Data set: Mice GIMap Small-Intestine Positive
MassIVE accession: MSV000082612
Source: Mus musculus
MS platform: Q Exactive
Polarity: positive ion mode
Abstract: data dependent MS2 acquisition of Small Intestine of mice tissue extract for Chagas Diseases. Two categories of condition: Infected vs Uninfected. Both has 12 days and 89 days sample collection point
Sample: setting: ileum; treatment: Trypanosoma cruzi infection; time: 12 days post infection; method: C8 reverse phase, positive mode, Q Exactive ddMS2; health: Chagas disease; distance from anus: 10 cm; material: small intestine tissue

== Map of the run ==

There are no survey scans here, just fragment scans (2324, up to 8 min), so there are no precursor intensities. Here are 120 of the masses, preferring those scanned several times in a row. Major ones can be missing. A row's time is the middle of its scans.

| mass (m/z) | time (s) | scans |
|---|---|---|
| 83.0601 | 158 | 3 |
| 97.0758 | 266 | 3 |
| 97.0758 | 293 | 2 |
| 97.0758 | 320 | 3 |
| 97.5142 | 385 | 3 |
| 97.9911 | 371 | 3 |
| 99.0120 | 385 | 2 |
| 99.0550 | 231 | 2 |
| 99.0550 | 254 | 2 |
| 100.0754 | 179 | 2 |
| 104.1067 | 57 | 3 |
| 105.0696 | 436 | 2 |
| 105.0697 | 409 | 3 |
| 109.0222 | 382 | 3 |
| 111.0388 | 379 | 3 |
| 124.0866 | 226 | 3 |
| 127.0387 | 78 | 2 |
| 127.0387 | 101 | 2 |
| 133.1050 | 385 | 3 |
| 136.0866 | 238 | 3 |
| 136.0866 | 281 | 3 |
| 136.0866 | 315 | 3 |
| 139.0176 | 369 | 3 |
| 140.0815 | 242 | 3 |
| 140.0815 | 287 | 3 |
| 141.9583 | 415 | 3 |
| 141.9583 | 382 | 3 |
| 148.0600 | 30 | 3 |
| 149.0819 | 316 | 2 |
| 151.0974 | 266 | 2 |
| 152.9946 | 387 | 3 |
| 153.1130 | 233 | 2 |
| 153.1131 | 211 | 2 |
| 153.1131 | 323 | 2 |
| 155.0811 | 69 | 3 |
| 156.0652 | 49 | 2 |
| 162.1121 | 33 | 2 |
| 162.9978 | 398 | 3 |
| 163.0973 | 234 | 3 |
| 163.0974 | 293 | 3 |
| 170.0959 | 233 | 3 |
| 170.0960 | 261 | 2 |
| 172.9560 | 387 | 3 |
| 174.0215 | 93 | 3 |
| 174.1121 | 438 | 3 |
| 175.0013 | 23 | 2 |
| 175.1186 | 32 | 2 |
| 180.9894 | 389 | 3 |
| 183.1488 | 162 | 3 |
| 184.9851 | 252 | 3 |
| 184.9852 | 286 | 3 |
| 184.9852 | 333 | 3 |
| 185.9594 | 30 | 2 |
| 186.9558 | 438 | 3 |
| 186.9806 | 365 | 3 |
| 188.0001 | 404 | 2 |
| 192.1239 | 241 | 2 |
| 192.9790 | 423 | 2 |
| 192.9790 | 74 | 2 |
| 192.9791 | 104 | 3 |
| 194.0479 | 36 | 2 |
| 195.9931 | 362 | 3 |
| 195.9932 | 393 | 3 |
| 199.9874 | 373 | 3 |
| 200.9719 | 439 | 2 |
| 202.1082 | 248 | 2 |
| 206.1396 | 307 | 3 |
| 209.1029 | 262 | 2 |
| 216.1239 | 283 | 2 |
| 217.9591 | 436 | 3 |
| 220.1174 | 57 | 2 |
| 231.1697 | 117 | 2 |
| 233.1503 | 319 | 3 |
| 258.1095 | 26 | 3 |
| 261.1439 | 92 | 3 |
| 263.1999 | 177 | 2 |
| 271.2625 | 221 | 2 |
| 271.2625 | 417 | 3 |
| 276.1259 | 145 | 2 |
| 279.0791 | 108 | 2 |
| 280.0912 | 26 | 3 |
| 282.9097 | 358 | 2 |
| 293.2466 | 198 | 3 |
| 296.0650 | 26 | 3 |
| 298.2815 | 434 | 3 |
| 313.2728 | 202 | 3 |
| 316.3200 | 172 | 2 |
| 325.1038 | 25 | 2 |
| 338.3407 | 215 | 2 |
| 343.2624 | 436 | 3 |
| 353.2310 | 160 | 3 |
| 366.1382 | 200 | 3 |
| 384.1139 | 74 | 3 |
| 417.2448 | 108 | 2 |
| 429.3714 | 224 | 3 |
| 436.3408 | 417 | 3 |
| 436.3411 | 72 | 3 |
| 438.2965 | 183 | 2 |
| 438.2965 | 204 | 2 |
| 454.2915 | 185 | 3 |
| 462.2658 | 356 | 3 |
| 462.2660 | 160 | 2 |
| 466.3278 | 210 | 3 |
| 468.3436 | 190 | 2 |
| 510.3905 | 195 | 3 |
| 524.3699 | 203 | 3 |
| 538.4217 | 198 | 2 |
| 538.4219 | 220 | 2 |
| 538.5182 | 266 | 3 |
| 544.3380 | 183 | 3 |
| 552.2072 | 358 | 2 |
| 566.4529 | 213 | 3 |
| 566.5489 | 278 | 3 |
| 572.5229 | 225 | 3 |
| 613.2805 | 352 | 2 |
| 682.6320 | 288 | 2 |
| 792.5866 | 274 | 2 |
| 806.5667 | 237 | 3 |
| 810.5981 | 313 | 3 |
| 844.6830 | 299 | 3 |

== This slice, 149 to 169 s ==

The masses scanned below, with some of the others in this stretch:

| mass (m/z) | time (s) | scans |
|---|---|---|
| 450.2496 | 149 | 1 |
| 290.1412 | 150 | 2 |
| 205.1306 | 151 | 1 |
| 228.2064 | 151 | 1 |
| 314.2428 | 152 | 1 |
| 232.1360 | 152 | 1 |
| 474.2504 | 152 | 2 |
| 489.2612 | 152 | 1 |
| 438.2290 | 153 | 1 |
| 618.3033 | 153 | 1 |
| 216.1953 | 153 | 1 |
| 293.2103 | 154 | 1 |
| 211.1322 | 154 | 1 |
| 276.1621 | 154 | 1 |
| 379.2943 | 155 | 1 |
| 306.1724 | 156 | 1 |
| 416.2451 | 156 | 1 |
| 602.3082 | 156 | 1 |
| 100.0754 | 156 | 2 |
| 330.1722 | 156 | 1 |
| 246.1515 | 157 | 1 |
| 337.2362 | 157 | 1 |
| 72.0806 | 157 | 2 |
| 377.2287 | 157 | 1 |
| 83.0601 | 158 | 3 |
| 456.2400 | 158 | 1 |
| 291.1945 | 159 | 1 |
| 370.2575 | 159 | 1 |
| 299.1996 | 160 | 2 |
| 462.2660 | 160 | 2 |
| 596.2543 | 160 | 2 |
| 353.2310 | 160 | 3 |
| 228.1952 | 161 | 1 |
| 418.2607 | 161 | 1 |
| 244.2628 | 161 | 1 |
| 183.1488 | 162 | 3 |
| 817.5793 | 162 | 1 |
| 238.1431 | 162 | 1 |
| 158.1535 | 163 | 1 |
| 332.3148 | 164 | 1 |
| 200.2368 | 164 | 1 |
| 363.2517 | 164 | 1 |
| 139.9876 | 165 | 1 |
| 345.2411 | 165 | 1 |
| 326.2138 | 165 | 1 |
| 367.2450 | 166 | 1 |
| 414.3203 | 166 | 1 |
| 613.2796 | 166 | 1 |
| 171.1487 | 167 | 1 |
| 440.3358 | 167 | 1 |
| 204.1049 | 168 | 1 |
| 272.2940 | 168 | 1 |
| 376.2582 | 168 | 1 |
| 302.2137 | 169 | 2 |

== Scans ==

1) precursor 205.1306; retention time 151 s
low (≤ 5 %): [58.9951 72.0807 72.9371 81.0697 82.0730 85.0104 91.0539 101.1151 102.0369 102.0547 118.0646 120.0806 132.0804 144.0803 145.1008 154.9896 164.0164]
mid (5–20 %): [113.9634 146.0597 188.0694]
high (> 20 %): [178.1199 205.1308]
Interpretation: Ion formula probably C10H18N2NaO+. (p = 0.77).
Peak assignments:
  72.0807 C4H10N+
  118.0646 C8H8N+
  120.0806 C8H10N+
  178.1199 C9H17NNaO+ (HCN lost)
  205.1308 C10H18N2NaO+ precursor

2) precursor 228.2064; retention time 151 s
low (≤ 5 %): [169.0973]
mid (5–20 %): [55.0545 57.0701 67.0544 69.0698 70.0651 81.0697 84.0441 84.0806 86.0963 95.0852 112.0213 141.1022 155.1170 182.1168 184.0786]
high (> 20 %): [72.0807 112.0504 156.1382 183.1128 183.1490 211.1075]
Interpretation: Composition C12H26N3O+; not identified further. (p = 0.96).
Peak assignments:
  55.0545 C4H7+
  57.0701 C4H9+
  67.0544 C5H7+
  69.0698 C5H9+
  70.0651 C4H8N+
  72.0807 C4H10N+
  81.0697 C6H9+
  84.0441 C4H6NO+
  84.0806 C5H10N+
  86.0963 C5H12N+
  95.0852 C7H11+
  141.1022 C7H13N2O+ (C5H13N lost)
  155.1170 C8H15N2O+ (C4H11N lost)
  156.1382 C9H18NO+ (C3H8N2 lost)
  183.1490 C10H19N2O+ (C2H7N lost)

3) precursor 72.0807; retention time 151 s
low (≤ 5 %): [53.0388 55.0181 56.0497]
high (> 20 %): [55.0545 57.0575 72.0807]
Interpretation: Composition C4H10N+; not identified further. (p = 1.00).
Peak assignments:
  55.0545 C4H7+ (NH3 lost)
  56.0497 C3H6N+ (CH4 lost)
  72.0807 C4H10N+ precursor

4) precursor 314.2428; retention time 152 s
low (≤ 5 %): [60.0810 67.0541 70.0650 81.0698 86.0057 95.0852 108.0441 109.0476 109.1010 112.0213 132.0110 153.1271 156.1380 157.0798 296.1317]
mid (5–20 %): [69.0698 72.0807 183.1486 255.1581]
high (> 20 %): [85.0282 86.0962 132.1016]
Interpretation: Formula candidates: C16H32N3O3+, score 0.47. Fragments with one fitting formula: 132.1016 C6H14NO2+, 86.0962 C5H12N+, 85.0282 C4H5O2+, 72.0807 C4H10N+, 69.0698 C5H9+.

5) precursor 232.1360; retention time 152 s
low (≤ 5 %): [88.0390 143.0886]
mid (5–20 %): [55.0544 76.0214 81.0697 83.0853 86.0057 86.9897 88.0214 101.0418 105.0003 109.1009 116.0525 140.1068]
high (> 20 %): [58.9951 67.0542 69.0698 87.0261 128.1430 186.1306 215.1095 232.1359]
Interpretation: [M+H]+ of C11H21NO2S, probably 2-heptyl-1,3-thiazolidine-4-carboxylic acid, CCCCCCCC1NC(C(=O)O)CS1. (p = 0.70). Class: Carboxylic acids and derivatives.
Peak assignments:
  55.0544 C4H7+
  58.9951 C2H3S+
  67.0542 C5H7+
  69.0698 C5H9+
  76.0214 C2H6NS+
  81.0697 C6H9+
  83.0853 C6H11+
  86.0057 C3H4NS+
  86.9897 C3H3OS+
  87.0261 C4H7S+
  88.0214 C3H6NS+
  88.0390 C3H6NO2+
  101.0418 C5H9S+
  105.0003 C3H5O2S+
  109.1009 C8H13+
  116.0525 C5H10NS+
  128.1430 C8H18N+
  140.1068 C8H14NO+ (C3H8OS lost)
  143.0886 C8H15S+ (C3H7NO2 lost)
  186.1306 C10H20NS+ (CH2O2 lost)
  215.1095 C11H19O2S+ (NH3 lost)
  232.1359 C11H22NO2S+ precursor
Possible structures for C11H21NO2S [M+H]+ (probability):
  2-heptyl-1,3-thiazolidine-4-carboxylic acid, CCCCCCCC1NC(C(=O)O)CS1, p=70%
  2-heptan-3-yl-1,3-thiazolidine-4-carboxylic acid, CCCCC(CC)C1NC(C(=O)O)CS1, p=3%
  not listed, p=27%

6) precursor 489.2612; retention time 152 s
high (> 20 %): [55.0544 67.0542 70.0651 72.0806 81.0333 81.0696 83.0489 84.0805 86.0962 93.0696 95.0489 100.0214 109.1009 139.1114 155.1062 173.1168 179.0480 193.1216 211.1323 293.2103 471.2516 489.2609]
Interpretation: Ion formula probably C23H41N2O7S+. Another ion of the same compound would help confirm this. (p = 0.55).
Peak assignments:
  55.0544 C4H7+
  67.0542 C5H7+
  70.0651 C4H8N+
  72.0806 C4H10N+
  81.0333 C5H5O+
  81.0696 C6H9+
  83.0489 C5H7O+
  84.0805 C5H10N+
  86.0962 C5H12N+
  93.0696 C7H9+
  95.0489 C6H7O+
  100.0214 C4H6NS+
  109.1009 C8H13+
  139.1114 C9H15O+
  155.1062 C9H15O2+
  173.1168 C9H17O3+
  193.1216 C12H17O2+
  211.1323 C12H19O3+
  293.2103 C18H29O3+
  471.2516 C23H39N2O6S+ (H2O lost)
  489.2609 C23H41N2O7S+ precursor

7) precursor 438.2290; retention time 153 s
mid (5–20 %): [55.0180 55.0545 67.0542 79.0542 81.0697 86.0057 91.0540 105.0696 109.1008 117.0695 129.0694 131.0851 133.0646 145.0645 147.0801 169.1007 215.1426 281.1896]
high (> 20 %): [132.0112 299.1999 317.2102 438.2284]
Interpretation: Ion formula probably C23H36NO5S+. (p = 0.88).
Peak assignments:
  55.0180 C3H3O+
  55.0545 C4H7+
  67.0542 C5H7+
  79.0542 C6H7+
  81.0697 C6H9+
  86.0057 C3H4NS+
  91.0540 C7H7+
  105.0696 C8H9+
  109.1008 C8H13+
  117.0695 C9H9+
  129.0694 C10H9+
  131.0851 C10H11+
  132.0112 C4H6NO2S+
  133.0646 C9H9O+
  145.0645 C10H9O+
  147.0801 C10H11O+
  169.1007 C13H13+
  215.1426 C15H19O+
  281.1896 C20H25O+
  299.1999 C20H27O2+
  317.2102 C20H29O3+
  438.2284 C23H36NO5S+ precursor

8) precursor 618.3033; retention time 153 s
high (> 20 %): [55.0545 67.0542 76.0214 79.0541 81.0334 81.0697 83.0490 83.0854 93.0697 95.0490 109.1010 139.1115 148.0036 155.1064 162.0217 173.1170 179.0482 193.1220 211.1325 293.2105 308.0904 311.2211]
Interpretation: Formula candidates: C28H48N3O10S+, score 0.57. Assuming C28H48N3O10S+: fragments: 311.2211 C18H31O4+, 293.2105 C18H29O3+, 211.1325 C12H19O3+, 193.1220 C12H17O2+, 173.1170 C9H17O3+, 162.0217 C5H8NO3S+, 155.1064 C9H15O2+, 139.1115 C9H15O+, 109.1010 C8H13+, 95.0490 C6H7O+, 93.0697 C7H9+, 83.0854 C6H11+, 83.0490 C5H7O+, 81.0697 C6H9+, 81.0334 C5H5O+, 79.0541 C6H7+, 76.0214 C2H6NS+, 67.0542 C5H7+, 55.0545 C4H7+.

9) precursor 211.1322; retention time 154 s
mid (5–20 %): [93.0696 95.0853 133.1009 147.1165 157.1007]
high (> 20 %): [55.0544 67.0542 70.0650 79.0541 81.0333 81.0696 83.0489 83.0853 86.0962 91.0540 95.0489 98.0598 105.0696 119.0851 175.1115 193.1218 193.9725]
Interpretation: Neutral losses: H2O to 193.1218, 2 H2O to 175.1115, 3 H2O to 157.1007, CH2O2 + H2O to 147.1165. Fragments with one fitting formula: 147.1165 C11H15+, 133.1009 C10H13+, 119.0851 C9H11+, 105.0696 C8H9+, 95.0853 C7H11+, 95.0489 C6H7O+, 93.0696 C7H9+, 91.0540 C7H7+, 86.0962 C5H12N+, 83.0853 C6H11+, 83.0489 C5H7O+, 81.0696 C6H9+, 81.0333 C5H5O+, 79.0541 C6H7+, 67.0542 C5H7+, 55.0544 C4H7+.

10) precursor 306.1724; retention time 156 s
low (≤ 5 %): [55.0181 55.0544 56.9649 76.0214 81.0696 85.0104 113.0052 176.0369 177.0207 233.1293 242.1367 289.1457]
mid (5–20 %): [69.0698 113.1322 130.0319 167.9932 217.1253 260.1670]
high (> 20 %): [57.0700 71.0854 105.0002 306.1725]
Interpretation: Composition C14H28NO4S+; not identified further. (p = 1.00). Class: Carboxylic acids and derivatives.
Peak assignments:
  57.0700 C4H9+
  69.0698 C5H9+
  71.0854 C5H11+
  76.0214 C2H6NS+
  105.0002 C3H5O2S+
  113.1322 C8H17+
  130.0319 C5H8NOS+
  176.0369 C6H10NO3S+
  177.0207 C6H9O4S+
  217.1253 C11H21O2S+ (C3H7NO2 lost)
  260.1670 C13H26NO2S+ (CH2O2 lost)
  289.1457 C14H25O4S+ (NH3 lost)
  306.1725 C14H28NO4S+ precursor

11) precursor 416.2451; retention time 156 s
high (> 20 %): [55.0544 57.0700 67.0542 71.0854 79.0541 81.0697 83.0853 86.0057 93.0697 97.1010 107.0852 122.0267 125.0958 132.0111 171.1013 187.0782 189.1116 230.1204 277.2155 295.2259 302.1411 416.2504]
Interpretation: C21H38NO5S+; most likely C21H37NO5S as [M+H]+. No structure assigned. (p = 0.74).
Peak assignments:
  55.0544 C4H7+
  57.0700 C4H9+
  67.0542 C5H7+
  71.0854 C5H11+
  79.0541 C6H7+
  81.0697 C6H9+
  83.0853 C6H11+
  86.0057 C3H4NS+
  93.0697 C7H9+
  97.1010 C7H13+
  107.0852 C8H11+
  122.0267 C3H8NO2S+
  125.0958 C8H13O+
  132.0111 C4H6NO2S+
  171.1013 C9H15O3+
  187.0782 C9H15O2S+
  189.1116 C9H17O4+
  230.1204 C11H20NO2S+
  277.2155 C18H29O2+
  295.2259 C18H31O3+
  302.1411 C14H24NO4S+
  416.2504 C21H38NO5S+ precursor

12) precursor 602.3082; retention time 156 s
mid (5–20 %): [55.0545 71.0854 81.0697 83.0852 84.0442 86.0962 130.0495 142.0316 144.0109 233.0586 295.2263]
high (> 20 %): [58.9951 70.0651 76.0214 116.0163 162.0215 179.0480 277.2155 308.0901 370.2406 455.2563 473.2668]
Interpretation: C28H48N3O9S+; most likely C28H47N3O9S as [M+H]+. No structure assigned. (p = 0.83).
Peak assignments:
  55.0545 C4H7+
  58.9951 C2H3S+
  70.0651 C4H8N+
  71.0854 C5H11+
  76.0214 C2H6NS+
  81.0697 C6H9+
  83.0852 C6H11+
  84.0442 C4H6NO+
  86.0962 C5H12N+
  116.0163 C4H6NOS+
  130.0495 C5H8NO3+
  142.0316 C6H8NOS+
  144.0109 C5H6NO2S+
  162.0215 C5H8NO3S+
  277.2155 C18H29O2+
  295.2263 C18H31O3+
  370.2406 C20H36NO3S+
  455.2563 C23H39N2O5S+
  473.2668 C23H41N2O6S+

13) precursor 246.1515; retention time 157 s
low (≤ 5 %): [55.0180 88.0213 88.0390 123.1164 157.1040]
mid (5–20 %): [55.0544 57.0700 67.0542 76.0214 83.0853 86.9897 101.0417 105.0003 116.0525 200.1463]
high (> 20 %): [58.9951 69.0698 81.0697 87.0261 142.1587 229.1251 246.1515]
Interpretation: [M+H]+ of C12H23NO2S, probably 2-octyl-1,3-thiazolidine-4-carboxylic acid, CCCCCCCCC1NC(C(=O)O)CS1. (p = 0.70).
Peak assignments:
  55.0180 C3H3O+
  55.0544 C4H7+
  57.0700 C4H9+ (piece *CCCC)
  58.9951 C2H3S+
  67.0542 C5H7+
  69.0698 C5H9+
  76.0214 C2H6NS+
  81.0697 C6H9+
  83.0853 C6H11+
  86.9897 C3H3OS+
  87.0261 C4H7S+
  88.0213 C3H6NS+
  88.0390 C3H6NO2+
  101.0417 C5H9S+
  105.0003 C3H5O2S+
  116.0525 C5H10NS+
  123.1164 C9H15+
  142.1587 C9H20N+
  157.1040 C9H17S+ (C3H7NO2 lost)
  200.1463 C11H22NS+ (CH2O2 lost)
  229.1251 C12H21O2S+ (NH3 lost)
  246.1515 C12H24NO2S+ precursor
Possible structures for C12H23NO2S [M+H]+ (probability):
  2-octyl-1,3-thiazolidine-4-carboxylic acid, CCCCCCCCC1NC(C(=O)O)CS1, p=70%
  not listed, p=30%

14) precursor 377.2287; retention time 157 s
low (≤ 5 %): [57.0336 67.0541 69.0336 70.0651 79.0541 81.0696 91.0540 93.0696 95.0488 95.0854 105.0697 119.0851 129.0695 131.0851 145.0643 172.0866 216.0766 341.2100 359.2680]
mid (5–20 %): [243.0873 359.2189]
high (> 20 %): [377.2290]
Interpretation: Formula candidates: C18H29N6O3+, score 0.78. The first would be C18H28N6O3 as [M+H]+. Assuming C18H29N6O3+: peaks explained: 359.2189 C18H27N6O2+, 216.0766 C11H10N3O2+, 172.0866 C10H10N3+, 145.0643 C10H9O+, 131.0851 C10H11+, 129.0695 C10H9+, 119.0851 C9H11+, 105.0697 C8H9+, 95.0854 C7H11+, 95.0488 C6H7O+, 93.0696 C7H9+, 91.0540 C7H7+, 81.0696 C6H9+, 79.0541 C6H7+, 70.0651 C4H8N+, 69.0336 C4H5O+, 67.0541 C5H7+, 57.0336 C3H5O+. Neutral losses: H2O to 359.2189.

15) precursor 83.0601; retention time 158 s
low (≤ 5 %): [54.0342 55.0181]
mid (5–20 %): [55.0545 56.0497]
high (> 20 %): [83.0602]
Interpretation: C4H7N2+; most likely C4H6N2 as [M+H]+. No structure assigned.

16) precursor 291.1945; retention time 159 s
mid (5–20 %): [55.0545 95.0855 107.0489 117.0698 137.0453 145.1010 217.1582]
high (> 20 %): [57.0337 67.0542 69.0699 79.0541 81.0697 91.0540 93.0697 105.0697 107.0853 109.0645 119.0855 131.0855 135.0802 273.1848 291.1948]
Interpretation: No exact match. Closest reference: Prostaglandin A1, CCCCCC(O)C=CC1C=CC(=O)C1CCCCCCC(=O)O ([M+H-H2O]+ 319.2268), shifted by -28.0313 (-C2H4). That gives C18H27O3+. The scaffold is a hypothesis.
Peak assignments:
  55.0545 C4H7+
  67.0542 C5H7+
  69.0699 C5H9+
  79.0541 C6H7+
  81.0697 C6H9+
  91.0540 C7H7+
  93.0697 C7H9+
  95.0855 C7H11+
  105.0697 C8H9+
  107.0489 C7H7O+
  107.0853 C8H11+
  109.0645 C7H9O+
  117.0698 C9H9+
  119.0855 C9H11+
  131.0855 C10H11+
  135.0802 C9H11O+
  145.1010 C11H13+
  273.1848 C18H25O2+ (H2O lost)
  291.1948 C18H27O3+ precursor

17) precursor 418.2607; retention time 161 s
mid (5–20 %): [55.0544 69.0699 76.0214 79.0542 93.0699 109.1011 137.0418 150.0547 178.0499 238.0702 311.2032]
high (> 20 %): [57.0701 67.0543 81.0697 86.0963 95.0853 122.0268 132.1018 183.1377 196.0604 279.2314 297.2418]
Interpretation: C21H40NO5S+; most likely C21H39NO5S as [M+H]+. No structure assigned. (p = 0.87).
Peak assignments:
  55.0544 C4H7+
  57.0701 C4H9+
  67.0543 C5H7+
  69.0699 C5H9+
  76.0214 C2H6NS+
  79.0542 C6H7+
  81.0697 C6H9+
  86.0963 C5H12N+
  93.0699 C7H9+
  95.0853 C7H11+
  109.1011 C8H13+
  122.0268 C3H8NO2S+
  132.1018 C6H14NO2+
  137.0418 C8H9S+
  150.0547 C8H8NO2+
  178.0499 C9H8NO3+
  183.1377 C11H19O2+
  196.0604 C9H10NO4+
  279.2314 C18H31O2+
  297.2418 C18H33O3+
  311.2032 C18H31O2S+

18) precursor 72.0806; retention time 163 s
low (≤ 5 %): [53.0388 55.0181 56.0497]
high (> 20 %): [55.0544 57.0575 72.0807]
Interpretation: Composition C4H10N+; not identified further. (p = 1.00).
Peak assignments:
  55.0544 C4H7+ (NH3 lost)
  56.0497 C3H6N+ (CH4 lost)
  72.0807 C4H10N+ precursor

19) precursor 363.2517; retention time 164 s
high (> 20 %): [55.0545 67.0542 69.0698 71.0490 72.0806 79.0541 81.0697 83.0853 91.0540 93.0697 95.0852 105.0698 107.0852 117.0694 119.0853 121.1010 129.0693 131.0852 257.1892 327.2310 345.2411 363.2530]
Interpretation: Composition C22H35O4+; not identified further. (p = 1.00).
Peak assignments:
  55.0545 C4H7+
  67.0542 C5H7+
  69.0698 C5H9+
  71.0490 C4H7O+
  79.0541 C6H7+
  81.0697 C6H9+
  83.0853 C6H11+
  91.0540 C7H7+
  93.0697 C7H9+
  95.0852 C7H11+
  105.0698 C8H9+
  107.0852 C8H11+
  117.0694 C9H9+
  119.0853 C9H11+
  121.1010 C9H13+
  129.0693 C10H9+
  131.0852 C10H11+
  257.1892 C18H25O+
  327.2310 C22H31O2+ (2 H2O lost)
  345.2411 C22H33O3+ (H2O lost)
  363.2530 C22H35O4+ precursor

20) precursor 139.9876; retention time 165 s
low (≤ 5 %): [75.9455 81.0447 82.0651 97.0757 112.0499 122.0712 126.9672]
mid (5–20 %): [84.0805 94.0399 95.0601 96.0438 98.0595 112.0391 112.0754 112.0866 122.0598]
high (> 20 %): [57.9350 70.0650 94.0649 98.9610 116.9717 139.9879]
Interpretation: Reads as inorganic or metal-containing ion. This scan alone may not settle the call. (p = 0.78)

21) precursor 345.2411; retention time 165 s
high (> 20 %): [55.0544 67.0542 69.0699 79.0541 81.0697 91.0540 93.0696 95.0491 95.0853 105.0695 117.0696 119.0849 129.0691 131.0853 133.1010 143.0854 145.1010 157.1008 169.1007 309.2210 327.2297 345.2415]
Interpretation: Composition C22H33O3+; not identified further. (p = 1.00).
Peak assignments:
  55.0544 C4H7+
  67.0542 C5H7+
  69.0699 C5H9+
  79.0541 C6H7+
  81.0697 C6H9+
  91.0540 C7H7+
  93.0696 C7H9+
  95.0491 C6H7O+
  95.0853 C7H11+
  105.0695 C8H9+
  117.0696 C9H9+
  119.0849 C9H11+
  129.0691 C10H9+
  131.0853 C10H11+
  133.1010 C10H13+
  143.0854 C11H11+
  145.1010 C11H13+
  157.1008 C12H13+
  169.1007 C13H13+
  309.2210 C22H29O+ (2 H2O lost)
  345.2415 C22H33O3+ precursor
Possible structures for C22H34O4 [M+H-H2O]+ (probability):
  16,16-dimethyl Prostaglandin A2, CCCCC(C)(C)C(O)C=CC1C=CC(=O)C1CC=CCCCC(=O)O, p=7%
  O=C(O)CCCCCCC1C(=O)C=CC1C=CC(O)CC1CCCCC1, p=6%
  CCCCCC(O)C=CC1C=CC(=O)C1CC=CCCCCCC(=O)O, p=4%
  not listed, p=83%

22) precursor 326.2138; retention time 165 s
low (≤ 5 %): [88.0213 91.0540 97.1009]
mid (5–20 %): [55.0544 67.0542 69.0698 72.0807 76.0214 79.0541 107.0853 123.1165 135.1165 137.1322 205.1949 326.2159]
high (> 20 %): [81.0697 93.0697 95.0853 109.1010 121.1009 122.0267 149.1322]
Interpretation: [M+H]+ of C18H31NO2S, probably S-farnesylcysteine, CC(C)=CCCC(C)=CCCC(C)=CCSCC(N)C(=O)O. (p = 0.70). Class: Prenol lipids.
Peak assignments:
  55.0544 C4H7+ (piece *C=C(C)C)
  67.0542 C5H7+
  69.0698 C5H9+ (piece *CC=C(C)C)
  72.0807 C4H10N+
  76.0214 C2H6NS+
  79.0541 C6H7+
  81.0697 C6H9+
  88.0213 C3H6NS+
  93.0697 C7H9+
  95.0853 C7H11+
  107.0853 C8H11+
  109.1010 C8H13+
  121.1009 C9H13+
  122.0267 C3H8NO2S+
  123.1165 C9H15+ (piece *C=C(C)CCC=C(C)C)
  135.1165 C10H15+
  137.1322 C10H17+ (piece *CC=C(C)CCC=C(C)C)
  149.1322 C11H17+
  205.1949 C15H25+ (piece *CC=C(C)CCC=C(C)CCC=C(C)C)
  326.2159 C18H32NO2S+ precursor
Possible structures for C18H31NO2S [M+H]+ (probability):
  S-farnesylcysteine, CC(C)=CCCC(C)=CCCC(C)=CCSCC(N)C(=O)O, p=70%
  CC(C)=CCCC(C)=CCCC(C)=CCNC(CS)C(=O)O, p=8%
  not listed, p=22%

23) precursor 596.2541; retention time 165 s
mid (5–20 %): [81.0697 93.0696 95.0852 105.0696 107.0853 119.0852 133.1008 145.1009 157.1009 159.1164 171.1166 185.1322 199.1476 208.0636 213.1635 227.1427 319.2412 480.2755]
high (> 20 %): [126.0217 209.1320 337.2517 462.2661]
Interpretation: Ion formula probably C26H46NO10S2+. (p = 0.90). Class: Steroids and steroid derivatives.
Peak assignments:
  81.0697 C6H9+
  93.0696 C7H9+
  95.0852 C7H11+
  105.0696 C8H9+
  107.0853 C8H11+
  119.0852 C9H11+
  126.0217 C2H8NO3S+
  133.1008 C10H13+
  145.1009 C11H13+
  157.1009 C12H13+
  159.1164 C12H15+
  171.1166 C13H15+
  185.1322 C14H17+
  199.1476 C15H19+
  208.0636 C7H14NO4S+
  209.1320 C16H17+
  213.1635 C16H21+
  227.1427 C16H19O+
  319.2412 C24H31+
  337.2517 C24H33O+

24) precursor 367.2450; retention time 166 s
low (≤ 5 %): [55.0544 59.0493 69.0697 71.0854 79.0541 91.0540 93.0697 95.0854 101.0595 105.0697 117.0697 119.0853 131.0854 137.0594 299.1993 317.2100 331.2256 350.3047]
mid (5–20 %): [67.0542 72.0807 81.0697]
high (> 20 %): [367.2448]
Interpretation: Ion formula probably C19H36NaO5+. (p = 0.90). Class: Fatty Acyls. Another ion of the same compound would help confirm this.
Peak assignments:
  55.0544 C4H7+
  59.0493 C3H7O+
  67.0542 C5H7+
  69.0697 C5H9+
  71.0854 C5H11+
  79.0541 C6H7+
  81.0697 C6H9+
  91.0540 C7H7+
  93.0697 C7H9+
  95.0854 C7H11+
  101.0595 C5H9O2+
  105.0697 C8H9+
  117.0697 C9H9+
  119.0853 C9H11+
  131.0854 C10H11+
  137.0594 C8H9O2+
  367.2448 C19H36NaO5+ precursor

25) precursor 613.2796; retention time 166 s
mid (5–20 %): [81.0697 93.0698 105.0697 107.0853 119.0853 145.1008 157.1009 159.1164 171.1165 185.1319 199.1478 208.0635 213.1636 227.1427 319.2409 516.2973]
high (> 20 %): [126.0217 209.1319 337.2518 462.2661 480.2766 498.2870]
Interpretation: Composition C26H49N2O10S2+; not identified further. (p = 0.97). Class: Steroids and steroid derivatives.
Peak assignments:
  81.0697 C6H9+
  93.0698 C7H9+
  105.0697 C8H9+
  107.0853 C8H11+
  119.0853 C9H11+
  126.0217 C2H8NO3S+
  145.1008 C11H13+
  157.1009 C12H13+
  159.1164 C12H15+
  171.1165 C13H15+
  185.1319 C14H17+
  199.1478 C15H19+
  208.0635 C7H14NO4S+
  213.1636 C16H21+
  227.1427 C16H19O+
  516.2973 C26H46NO7S+ (H3NO3S lost)

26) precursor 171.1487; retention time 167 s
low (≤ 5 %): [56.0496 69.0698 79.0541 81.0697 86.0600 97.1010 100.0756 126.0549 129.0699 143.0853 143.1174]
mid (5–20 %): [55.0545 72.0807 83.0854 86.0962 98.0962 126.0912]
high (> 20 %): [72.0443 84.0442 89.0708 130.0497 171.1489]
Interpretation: Ion formula probably C9H19N2O+. (p = 0.57).
Peak assignments:
  55.0545 C4H7+
  69.0698 C5H9+
  72.0443 C3H6NO+ (C6H13N lost)
  72.0807 C4H10N+ (C5H9NO lost)
  83.0854 C6H11+ (C3H8N2O lost)
  84.0442 C4H6NO+ (C5H13N lost)
  86.0962 C5H12N+ (C4H7NO lost)
  89.0708 C3H9N2O+ (C6H10 lost)
  97.1010 C7H13+ (C2H6N2O lost)
  98.0962 C6H12N+ (C3H7NO lost)
  126.0912 C7H12NO+ (C2H7N lost)
  171.1489 C9H19N2O+ precursor

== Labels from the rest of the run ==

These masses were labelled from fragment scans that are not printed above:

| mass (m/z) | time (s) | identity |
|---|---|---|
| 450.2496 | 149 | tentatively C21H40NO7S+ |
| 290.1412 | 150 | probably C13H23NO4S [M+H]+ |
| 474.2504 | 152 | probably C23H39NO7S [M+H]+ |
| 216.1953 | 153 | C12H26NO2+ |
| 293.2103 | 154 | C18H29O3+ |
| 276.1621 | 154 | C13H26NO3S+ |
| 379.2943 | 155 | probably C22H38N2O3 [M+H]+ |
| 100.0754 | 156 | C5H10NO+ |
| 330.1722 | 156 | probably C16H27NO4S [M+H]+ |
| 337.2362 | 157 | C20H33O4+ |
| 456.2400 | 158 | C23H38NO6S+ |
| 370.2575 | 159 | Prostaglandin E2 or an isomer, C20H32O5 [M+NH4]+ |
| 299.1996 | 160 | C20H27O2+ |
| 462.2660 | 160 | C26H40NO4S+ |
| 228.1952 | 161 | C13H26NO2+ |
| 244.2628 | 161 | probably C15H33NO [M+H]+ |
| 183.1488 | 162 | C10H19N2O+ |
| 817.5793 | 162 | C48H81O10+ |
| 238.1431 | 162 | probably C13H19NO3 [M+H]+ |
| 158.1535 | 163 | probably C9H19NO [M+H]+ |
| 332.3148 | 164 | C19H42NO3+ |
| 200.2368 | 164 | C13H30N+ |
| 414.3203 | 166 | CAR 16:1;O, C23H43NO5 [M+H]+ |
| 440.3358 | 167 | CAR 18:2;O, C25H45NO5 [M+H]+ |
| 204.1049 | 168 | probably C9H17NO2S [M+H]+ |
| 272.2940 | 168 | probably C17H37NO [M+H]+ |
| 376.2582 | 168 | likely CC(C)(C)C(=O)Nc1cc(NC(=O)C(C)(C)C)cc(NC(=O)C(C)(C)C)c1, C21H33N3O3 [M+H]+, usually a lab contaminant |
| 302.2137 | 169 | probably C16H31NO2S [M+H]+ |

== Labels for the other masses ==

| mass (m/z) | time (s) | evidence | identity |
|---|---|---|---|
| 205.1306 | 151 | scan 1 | tentatively C10H18N2NaO+ |
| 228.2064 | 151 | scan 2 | C12H26N3O+ |
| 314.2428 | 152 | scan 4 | not assigned |
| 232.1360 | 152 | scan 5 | likely 2-heptyl-1,3-thiazolidine-4-carboxylic acid, C11H21NO2S [M+H]+ |
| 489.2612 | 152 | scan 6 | tentatively C23H41N2O7S+ |
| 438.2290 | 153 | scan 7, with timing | probably [M+H-2H2O]+ of the molecule that gives 474.2504 (C23H39NO7S) |
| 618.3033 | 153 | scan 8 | not assigned |
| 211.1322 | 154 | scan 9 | not assigned |
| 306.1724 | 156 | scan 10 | C14H28NO4S+ |
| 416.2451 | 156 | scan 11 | probably C21H37NO5S [M+H]+ |
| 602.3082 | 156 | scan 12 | probably C28H47N3O9S [M+H]+ |
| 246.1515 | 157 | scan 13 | likely 2-octyl-1,3-thiazolidine-4-carboxylic acid, C12H23NO2S [M+H]+ |
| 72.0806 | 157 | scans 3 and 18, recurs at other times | C4H10N+ (perhaps background, or a peak's tail) |
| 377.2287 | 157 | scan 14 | not assigned |
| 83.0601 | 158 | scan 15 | probably C4H6N2 [M+H]+ |
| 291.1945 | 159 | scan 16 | C18H27O3+ |
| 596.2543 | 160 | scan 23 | tentatively C26H46NO10S2+ |
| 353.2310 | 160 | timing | probably [M+H]+ of the molecule that gives 370.2575 (Prostaglandin E2 or an isomer) |
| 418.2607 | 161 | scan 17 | probably C21H39NO5S [M+H]+ |
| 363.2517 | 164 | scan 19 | C22H35O4+ |
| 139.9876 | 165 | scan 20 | probably an inorganic or metal-containing ion |
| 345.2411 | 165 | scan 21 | C22H33O3+ |
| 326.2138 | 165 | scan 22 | likely S-farnesylcysteine, C18H31NO2S [M+H]+ |
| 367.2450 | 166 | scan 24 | tentatively C19H36NaO5+ |
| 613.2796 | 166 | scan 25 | C26H49N2O10S2+ |
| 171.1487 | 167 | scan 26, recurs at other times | tentatively C9H19N2O+ (perhaps background, or a peak's tail) |

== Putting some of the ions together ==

- At 152 s, 2 masses probably come from one molecule, C23H39NO7S: 474.2504 [M+H]+ and 438.2290 [M+H-2H2O]+.
- At 159 s, 2 masses probably come from one molecule, Prostaglandin E2 or an isomer (C20H32O5): 370.2575 [M+NH4]+ and 353.2310 [M+H]+.